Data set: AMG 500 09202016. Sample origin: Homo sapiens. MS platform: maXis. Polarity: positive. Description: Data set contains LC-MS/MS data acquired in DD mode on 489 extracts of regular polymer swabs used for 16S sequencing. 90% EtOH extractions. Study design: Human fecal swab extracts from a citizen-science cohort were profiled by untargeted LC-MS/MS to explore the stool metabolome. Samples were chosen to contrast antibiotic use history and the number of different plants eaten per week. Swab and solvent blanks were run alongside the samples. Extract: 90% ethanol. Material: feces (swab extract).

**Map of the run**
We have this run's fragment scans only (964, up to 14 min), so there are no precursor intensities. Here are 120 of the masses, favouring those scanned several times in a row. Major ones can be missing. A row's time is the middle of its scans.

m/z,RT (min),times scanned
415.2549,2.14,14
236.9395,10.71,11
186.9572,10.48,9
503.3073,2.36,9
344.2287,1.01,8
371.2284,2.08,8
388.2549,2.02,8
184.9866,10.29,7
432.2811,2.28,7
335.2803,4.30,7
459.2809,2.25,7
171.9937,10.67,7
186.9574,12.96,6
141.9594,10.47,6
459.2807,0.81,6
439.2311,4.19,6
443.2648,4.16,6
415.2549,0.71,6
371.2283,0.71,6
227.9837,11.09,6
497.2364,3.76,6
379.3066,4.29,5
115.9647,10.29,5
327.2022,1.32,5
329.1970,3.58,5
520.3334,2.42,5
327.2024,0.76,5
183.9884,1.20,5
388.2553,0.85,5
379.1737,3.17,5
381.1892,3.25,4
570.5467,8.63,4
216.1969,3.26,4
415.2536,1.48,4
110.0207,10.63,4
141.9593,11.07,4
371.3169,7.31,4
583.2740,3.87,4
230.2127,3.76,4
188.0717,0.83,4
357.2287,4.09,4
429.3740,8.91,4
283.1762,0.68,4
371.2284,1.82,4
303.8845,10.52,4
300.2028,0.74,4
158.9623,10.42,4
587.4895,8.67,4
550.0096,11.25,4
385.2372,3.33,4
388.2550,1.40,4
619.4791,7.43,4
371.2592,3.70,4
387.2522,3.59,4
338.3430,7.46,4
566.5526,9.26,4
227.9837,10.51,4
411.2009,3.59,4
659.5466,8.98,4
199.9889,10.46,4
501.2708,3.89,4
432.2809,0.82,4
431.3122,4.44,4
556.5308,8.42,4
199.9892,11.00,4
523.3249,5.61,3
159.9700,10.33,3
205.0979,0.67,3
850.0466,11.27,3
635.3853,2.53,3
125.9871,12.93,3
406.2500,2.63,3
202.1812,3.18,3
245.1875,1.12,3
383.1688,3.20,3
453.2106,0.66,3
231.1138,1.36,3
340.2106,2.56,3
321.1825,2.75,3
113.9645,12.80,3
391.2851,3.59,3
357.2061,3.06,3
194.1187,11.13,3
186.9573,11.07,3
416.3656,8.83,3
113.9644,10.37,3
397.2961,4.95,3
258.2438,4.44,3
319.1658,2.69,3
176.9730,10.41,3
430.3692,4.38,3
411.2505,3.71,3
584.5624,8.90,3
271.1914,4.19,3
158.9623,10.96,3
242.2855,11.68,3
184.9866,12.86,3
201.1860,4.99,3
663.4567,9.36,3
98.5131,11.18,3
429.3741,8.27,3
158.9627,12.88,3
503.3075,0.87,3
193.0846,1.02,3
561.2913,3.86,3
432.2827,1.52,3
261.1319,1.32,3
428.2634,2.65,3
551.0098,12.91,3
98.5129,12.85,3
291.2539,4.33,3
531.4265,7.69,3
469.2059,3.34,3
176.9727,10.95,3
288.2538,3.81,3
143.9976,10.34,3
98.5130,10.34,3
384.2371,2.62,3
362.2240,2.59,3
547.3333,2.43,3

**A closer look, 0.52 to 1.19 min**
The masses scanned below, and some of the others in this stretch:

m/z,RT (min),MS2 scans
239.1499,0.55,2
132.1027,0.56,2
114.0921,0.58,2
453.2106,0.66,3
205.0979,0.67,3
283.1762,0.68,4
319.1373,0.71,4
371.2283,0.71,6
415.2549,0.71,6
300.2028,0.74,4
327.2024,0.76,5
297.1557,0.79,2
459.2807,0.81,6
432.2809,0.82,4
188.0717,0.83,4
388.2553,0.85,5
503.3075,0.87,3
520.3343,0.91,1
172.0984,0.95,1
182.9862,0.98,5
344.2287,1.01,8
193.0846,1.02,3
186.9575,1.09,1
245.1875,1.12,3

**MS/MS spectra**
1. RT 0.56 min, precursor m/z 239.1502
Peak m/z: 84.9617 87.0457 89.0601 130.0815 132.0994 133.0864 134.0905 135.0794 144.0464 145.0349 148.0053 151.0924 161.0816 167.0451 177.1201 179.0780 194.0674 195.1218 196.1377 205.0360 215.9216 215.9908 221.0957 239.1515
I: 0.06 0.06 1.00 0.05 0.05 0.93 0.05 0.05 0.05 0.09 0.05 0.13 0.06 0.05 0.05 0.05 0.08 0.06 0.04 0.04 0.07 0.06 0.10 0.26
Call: Tentative composition C10H23O6+.
Fragment ions:
  m/z 89.0601 C4H9O2+
  m/z 133.0864 C6H13O3+
  m/z 161.0816 C7H13O4+
  m/z 239.1515 C10H23O6+ (precursor)
Chance of each structure for C10H22O6 [M+H]+:
  pentaethylene glycol, OCCOCCOCCOCCOCCO 36%
  not listed 64%

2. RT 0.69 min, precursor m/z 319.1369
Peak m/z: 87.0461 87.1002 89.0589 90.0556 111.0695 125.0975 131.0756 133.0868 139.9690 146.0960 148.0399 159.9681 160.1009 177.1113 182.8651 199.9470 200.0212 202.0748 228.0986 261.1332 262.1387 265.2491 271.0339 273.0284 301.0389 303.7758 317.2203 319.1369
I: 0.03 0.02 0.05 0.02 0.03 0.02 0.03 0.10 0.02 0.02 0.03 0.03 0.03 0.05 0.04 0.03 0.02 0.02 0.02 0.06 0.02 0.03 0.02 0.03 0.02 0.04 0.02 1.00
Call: Fragments with one fitting formula: 125.0975 C8H13O+, 90.0556 C3H8NO2+. Formula: undetermined. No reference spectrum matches.

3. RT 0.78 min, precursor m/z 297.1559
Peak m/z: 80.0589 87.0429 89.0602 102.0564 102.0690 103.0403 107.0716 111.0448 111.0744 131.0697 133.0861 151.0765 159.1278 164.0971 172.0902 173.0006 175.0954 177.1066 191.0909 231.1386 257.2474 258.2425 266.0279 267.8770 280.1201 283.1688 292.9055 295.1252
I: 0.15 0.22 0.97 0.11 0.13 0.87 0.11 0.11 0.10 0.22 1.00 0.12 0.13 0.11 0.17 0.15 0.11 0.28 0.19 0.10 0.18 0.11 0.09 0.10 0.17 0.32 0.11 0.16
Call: Candidate ion formulas, none certain: C13H21N4O4+ 0.63. The first would be C13H20N4O4 as [M+H]+. Under C13H21N4O4+: fragment formulas: 151.0765 C9H11O2+, 133.0861 C6H13O3+, 111.0448 C6H7O2+, 107.0716 C4H11O3+, 103.0403 C4H7O3+, 102.0564 C4H8NO2+, 89.0602 C4H9O2+. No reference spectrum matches.

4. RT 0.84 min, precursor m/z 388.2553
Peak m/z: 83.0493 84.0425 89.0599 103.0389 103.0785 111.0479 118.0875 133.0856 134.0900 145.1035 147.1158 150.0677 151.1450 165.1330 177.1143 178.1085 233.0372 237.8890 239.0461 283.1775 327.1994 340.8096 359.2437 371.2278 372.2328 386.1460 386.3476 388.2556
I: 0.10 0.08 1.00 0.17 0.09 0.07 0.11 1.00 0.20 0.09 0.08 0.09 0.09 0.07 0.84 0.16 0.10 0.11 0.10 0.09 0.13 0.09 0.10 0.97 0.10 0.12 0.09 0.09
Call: Likely Octaethylene glycol, OCCOCCOCCOCCOCCOCCOCCOCCO (C16H34O9, [M+NH4]+).
Fragment ions:
  m/z 83.0493 C5H7O+
  m/z 89.0599 C4H9O2+ (piece *CCOCCO)
  m/z 103.0389 C4H7O3+
  m/z 133.0856 C6H13O3+ (piece *CCOCCOCCO)
  m/z 178.1085 C7H16NO4+
  m/z 283.1775 C12H27O7+ (piece *OCCOCCOCCOCCOCCOCCO)
  m/z 371.2278 C16H35O9+ (NH3 lost)
  m/z 388.2556 C16H38NO9+ (precursor)
Chance of each structure for C16H34O9 [M+NH4]+:
  Octaethylene glycol, OCCOCCOCCOCCOCCOCCOCCOCCO 83%
  not listed 17%

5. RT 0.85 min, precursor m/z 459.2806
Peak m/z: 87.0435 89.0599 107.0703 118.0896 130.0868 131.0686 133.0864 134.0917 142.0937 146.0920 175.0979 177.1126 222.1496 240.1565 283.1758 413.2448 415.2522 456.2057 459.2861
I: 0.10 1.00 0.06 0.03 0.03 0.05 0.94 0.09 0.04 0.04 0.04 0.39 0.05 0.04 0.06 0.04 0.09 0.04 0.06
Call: Likely decaethylene glycol, OCCOCCOCCOCCOCCOCCOCCOCCOCCOCCO (C20H42O11, [M+H]+).
Fragment ions:
  m/z 87.0435 C4H7O2+
  m/z 89.0599 C4H9O2+ (piece *CCOCCO)
  m/z 107.0703 C4H11O3+ (piece *OCCOCCO)
  m/z 133.0864 C6H13O3+ (piece *CCOCCOCCO)
  m/z 175.0979 C8H15O4+
  m/z 177.1126 C8H17O4+ (piece *CCOCCOCCOCCO)
  m/z 283.1758 C12H27O7+ (piece *OCCOCCOCCOCCOCCOCCO)
  m/z 459.2861 C20H43O11+ (precursor)
Chance of each structure for C20H42O11 [M+H]+:
  decaethylene glycol, OCCOCCOCCOCCOCCOCCOCCOCCOCCOCCO 87%
  not listed 13%

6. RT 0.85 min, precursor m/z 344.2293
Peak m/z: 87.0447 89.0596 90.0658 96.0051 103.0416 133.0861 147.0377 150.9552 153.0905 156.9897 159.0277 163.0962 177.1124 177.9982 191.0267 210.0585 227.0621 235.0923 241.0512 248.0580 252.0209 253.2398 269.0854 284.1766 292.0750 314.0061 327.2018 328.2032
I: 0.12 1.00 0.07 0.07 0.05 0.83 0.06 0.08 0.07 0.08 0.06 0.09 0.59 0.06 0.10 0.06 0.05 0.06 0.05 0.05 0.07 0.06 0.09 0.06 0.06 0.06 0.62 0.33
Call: [M+NH4]+ of C14H30O8; best candidate, uncertain: heptaethylene glycol, OCCOCCOCCOCCOCCOCCOCCO. A better scan would help confirm this.
Fragment ions:
  m/z 87.0447 C4H7O2+
  m/z 89.0596 C4H9O2+
  m/z 133.0861 C6H13O3+
  m/z 177.1124 C8H17O4+
  m/z 327.2018 C14H31O8+ (NH3 lost)
Chance of each structure for C14H30O8 [M+NH4]+:
  heptaethylene glycol, OCCOCCOCCOCCOCCOCCOCCO 53%
  not listed 47%

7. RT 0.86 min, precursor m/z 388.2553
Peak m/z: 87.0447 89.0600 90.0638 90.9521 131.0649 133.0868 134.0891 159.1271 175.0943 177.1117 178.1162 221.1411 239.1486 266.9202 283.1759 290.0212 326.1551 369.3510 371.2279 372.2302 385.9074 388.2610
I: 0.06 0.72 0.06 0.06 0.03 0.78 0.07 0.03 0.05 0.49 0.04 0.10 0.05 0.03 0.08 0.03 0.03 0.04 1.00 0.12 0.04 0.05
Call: Likely Octaethylene glycol, OCCOCCOCCOCCOCCOCCOCCOCCO (C16H34O9, [M+NH4]+). A better scan would help confirm this.
Fragment ions:
  m/z 87.0447 C4H7O2+
  m/z 89.0600 C4H9O2+ (piece *CCOCCO)
  m/z 133.0868 C6H13O3+ (piece *CCOCCOCCO)
  m/z 283.1759 C12H27O7+ (piece *OCCOCCOCCOCCOCCOCCO)
  m/z 371.2279 C16H35O9+ (NH3 lost)
Chance of each structure for C16H34O9 [M+NH4]+:
  Octaethylene glycol, OCCOCCOCCOCCOCCOCCOCCOCCO 77%
  not listed 23%

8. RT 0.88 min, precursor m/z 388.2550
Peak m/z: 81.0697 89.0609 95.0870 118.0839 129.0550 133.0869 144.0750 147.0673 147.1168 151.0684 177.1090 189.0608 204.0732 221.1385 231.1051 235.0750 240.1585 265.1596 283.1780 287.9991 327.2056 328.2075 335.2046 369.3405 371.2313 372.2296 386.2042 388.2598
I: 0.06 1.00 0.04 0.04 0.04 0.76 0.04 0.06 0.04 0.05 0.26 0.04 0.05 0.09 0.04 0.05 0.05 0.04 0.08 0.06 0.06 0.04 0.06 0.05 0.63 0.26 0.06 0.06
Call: Likely CCOC(=O)N1CCCC(N2CCC(C(=O)NC3(C)CCC3)CC2)CC1 (C20H35N3O3, [M+Na]+). A better scan would help confirm this.
Fragment ions:
  m/z 81.0697 C6H9+
  m/z 129.0550 C6H9O3+
  m/z 240.1585 C11H23NNaO3+
  m/z 283.1780 C16H24N2NaO+
  m/z 327.2056 C18H28N2NaO2+ (C2H7NO lost)
  m/z 371.2313 C20H32N2NaO3+ (NH3 lost)
  m/z 372.2296 C19H31N3NaO3+ (CH4 lost)
  m/z 388.2598 C20H35N3NaO3+ (precursor)
Chance of each structure for C20H35N3O3 [M+Na]+:
  CCOC(=O)N1CCCC(N2CCC(C(=O)NC3(C)CCC3)CC2)CC1 77%
  not listed 23%

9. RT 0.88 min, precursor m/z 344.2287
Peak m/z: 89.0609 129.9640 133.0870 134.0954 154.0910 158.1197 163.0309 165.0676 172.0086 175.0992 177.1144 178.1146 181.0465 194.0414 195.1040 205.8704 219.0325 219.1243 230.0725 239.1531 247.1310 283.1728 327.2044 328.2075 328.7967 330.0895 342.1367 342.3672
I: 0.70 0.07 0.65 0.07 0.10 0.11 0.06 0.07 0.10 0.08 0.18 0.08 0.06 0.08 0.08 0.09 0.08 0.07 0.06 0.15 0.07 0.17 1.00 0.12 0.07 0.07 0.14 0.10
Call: [M+NH4]+ of C14H30O8; best candidate, uncertain: heptaethylene glycol, OCCOCCOCCOCCOCCOCCOCCO.
Fragment ions:
  m/z 89.0609 C4H9O2+
  m/z 133.0870 C6H13O3+
  m/z 239.1531 C13H21NO3+•
  m/z 327.2044 C14H31O8+ (NH3 lost)
Chance of each structure for C14H30O8 [M+NH4]+:
  heptaethylene glycol, OCCOCCOCCOCCOCCOCCOCCO 58%
  not listed 42%

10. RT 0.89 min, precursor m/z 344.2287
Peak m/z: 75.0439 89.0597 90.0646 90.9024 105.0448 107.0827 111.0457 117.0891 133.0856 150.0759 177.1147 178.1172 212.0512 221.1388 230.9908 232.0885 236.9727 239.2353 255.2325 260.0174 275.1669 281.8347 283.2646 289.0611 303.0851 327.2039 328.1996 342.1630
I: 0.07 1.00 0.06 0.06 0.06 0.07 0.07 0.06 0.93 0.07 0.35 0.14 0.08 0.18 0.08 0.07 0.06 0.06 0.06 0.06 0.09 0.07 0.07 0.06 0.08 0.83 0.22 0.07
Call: Ion formula C14H34NO8+; adduct and structure open. A better scan would help confirm this.
Fragment ions:
  m/z 75.0439 C3H7O2+
  m/z 89.0597 C4H9O2+
  m/z 111.0457 C6H7O2+
  m/z 150.0759 C5H12NO4+
  m/z 177.1147 C11H15NO+•
  m/z 327.2039 C14H31O8+ (NH3 lost)
  m/z 328.1996 C13H30NO8+ (CH4 lost)

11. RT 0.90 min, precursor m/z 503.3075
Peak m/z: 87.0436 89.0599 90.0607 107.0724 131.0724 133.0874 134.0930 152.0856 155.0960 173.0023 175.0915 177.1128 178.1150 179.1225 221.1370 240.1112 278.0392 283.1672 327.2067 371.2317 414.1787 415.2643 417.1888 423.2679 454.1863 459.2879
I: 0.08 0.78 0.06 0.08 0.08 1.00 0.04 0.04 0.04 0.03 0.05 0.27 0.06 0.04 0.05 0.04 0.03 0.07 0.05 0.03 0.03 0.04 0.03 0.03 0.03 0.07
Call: Likely undecaethylene glycol, OCCOCCOCCOCCOCCOCCOCCOCCOCCOCCOCCO (C22H46O12, [M+H]+). Class: Organooxygen compounds. A better scan would help confirm this.
Fragment ions:
  m/z 87.0436 C4H7O2+
  m/z 89.0599 C4H9O2+ (piece *CCOCCO)
  m/z 133.0874 C6H13O3+ (piece *CCOCCOCCO)
  m/z 177.1128 C8H17O4+ (piece *CCOCCOCCOCCO)
Chance of each structure for C22H46O12 [M+H]+:
  undecaethylene glycol, OCCOCCOCCOCCOCCOCCOCCOCCOCCOCCOCCO 79%
  not listed 21%

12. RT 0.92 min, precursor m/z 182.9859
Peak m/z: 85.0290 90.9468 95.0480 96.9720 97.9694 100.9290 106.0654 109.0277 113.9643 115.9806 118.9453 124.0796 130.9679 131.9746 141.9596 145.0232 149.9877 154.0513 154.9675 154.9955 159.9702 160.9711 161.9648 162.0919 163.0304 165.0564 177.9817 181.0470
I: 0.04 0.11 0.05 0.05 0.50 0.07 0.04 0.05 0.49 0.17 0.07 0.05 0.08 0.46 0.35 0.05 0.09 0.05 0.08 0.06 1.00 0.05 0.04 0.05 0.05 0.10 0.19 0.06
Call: Reads as inorganic or metal-containing ion.

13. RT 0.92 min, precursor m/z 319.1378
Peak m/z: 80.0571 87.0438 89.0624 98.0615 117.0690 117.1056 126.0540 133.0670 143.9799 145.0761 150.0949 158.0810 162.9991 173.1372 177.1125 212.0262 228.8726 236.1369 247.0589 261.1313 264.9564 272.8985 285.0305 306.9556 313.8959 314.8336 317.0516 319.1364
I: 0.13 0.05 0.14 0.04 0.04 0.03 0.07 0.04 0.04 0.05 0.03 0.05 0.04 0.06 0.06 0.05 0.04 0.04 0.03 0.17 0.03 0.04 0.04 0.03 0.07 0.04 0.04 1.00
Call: Fragments with one fitting formula: 145.0761 C9H9N2+, 98.0615 C5H8NO+, 87.0438 C4H7O2+. Formula: undetermined. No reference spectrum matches.

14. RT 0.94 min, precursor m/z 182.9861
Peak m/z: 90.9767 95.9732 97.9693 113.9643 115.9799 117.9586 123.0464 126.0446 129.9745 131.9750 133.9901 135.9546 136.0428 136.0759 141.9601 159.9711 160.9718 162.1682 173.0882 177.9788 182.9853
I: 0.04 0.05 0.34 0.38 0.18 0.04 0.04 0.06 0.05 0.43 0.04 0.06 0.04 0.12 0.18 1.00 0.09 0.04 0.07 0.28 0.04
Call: Reads as inorganic or metal-containing ion.

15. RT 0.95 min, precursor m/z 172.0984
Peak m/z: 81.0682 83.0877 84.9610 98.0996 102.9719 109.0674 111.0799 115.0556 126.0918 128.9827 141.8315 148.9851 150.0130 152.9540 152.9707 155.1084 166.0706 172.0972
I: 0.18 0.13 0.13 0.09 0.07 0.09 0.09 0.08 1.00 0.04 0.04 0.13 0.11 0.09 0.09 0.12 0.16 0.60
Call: Formula: undetermined. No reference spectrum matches.

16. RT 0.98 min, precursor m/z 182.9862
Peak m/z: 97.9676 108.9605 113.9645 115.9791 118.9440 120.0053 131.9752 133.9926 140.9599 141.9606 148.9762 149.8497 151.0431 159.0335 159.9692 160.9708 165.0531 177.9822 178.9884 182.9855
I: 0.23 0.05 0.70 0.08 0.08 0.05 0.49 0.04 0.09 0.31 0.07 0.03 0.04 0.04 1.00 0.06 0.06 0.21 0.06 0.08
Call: Reads as inorganic or metal-containing ion.

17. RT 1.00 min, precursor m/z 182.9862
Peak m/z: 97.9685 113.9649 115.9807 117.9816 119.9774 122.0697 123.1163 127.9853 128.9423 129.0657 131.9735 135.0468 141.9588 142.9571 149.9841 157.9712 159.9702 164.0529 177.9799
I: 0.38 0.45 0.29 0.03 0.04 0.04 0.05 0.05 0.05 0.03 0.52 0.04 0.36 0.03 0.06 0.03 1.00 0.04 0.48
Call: Reads as inorganic or metal-containing ion.

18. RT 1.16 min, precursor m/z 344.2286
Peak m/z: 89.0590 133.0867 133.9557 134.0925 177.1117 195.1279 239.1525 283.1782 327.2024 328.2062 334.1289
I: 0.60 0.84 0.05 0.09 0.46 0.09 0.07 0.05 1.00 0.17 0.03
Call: Likely heptaethylene glycol, OCCOCCOCCOCCOCCOCCOCCO (C14H30O8, [M+NH4]+). Class: Organooxygen compounds. A better scan would help confirm this.
Fragment ions:
  m/z 133.0867 C6H13O3+ (piece *CCOCCOCCO)
  m/z 283.1782 C12H27O7+ (piece *OCCOCCOCCOCCOCCOCCO)
  m/z 327.2024 C14H31O8+ (NH3 lost)
Chance of each structure for C14H30O8 [M+NH4]+:
  heptaethylene glycol, OCCOCCOCCOCCOCCOCCOCCO 89%
  not listed 11%

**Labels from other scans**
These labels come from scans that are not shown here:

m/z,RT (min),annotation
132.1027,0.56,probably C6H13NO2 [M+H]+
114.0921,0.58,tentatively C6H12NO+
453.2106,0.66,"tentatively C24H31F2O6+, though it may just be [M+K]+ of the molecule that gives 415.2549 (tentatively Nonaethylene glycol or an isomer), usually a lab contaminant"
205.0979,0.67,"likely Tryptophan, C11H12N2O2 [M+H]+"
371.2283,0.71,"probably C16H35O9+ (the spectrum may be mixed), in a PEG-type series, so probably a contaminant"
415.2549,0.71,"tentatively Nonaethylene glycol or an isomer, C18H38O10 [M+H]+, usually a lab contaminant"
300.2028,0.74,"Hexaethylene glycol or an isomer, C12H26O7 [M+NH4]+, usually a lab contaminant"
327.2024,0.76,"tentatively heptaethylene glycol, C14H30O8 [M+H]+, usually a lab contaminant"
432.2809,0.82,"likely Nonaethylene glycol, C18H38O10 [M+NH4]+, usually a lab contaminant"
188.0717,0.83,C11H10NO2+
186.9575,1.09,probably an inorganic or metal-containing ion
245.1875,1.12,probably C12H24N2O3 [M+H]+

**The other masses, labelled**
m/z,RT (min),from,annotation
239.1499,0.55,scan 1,"tentatively C10H23O6+, in a PEG-type series, so probably a contaminant"
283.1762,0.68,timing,"probably [M+H]+ of the molecule that gives 300.2028 (Hexaethylene glycol or an isomer), usually a lab contaminant"
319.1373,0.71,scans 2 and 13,no label
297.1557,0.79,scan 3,no label
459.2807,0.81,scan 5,"likely decaethylene glycol, C20H42O11 [M+H]+, usually a lab contaminant"
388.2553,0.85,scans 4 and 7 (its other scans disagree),"likely Octaethylene glycol, C16H34O9 [M+NH4]+, usually a lab contaminant"
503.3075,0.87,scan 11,"likely undecaethylene glycol, C22H46O12 [M+H]+, usually a lab contaminant"
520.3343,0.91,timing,"probably [M+NH4]+ of the molecule that gives 503.3075 (likely undecaethylene glycol), usually a lab contaminant"
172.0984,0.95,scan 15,no label
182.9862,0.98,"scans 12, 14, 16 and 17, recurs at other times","probably an inorganic or metal-containing ion (perhaps background, or a peak's tail)"
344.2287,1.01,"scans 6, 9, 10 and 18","likely heptaethylene glycol, C14H30O8 [M+NH4]+, usually a lab contaminant"
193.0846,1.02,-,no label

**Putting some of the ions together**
- At 0.74 min, 2 masses probably come from one molecule, Hexaethylene glycol or an isomer (C12H26O7), usually a lab contaminant: 300.2028 [M+NH4]+ and 283.1762 [M+H]+.
- At 0.87 min, 2 masses probably come from one molecule, likely undecaethylene glycol (C22H46O12), usually a lab contaminant: 503.3075 [M+H]+ and 520.3343 [M+NH4]+.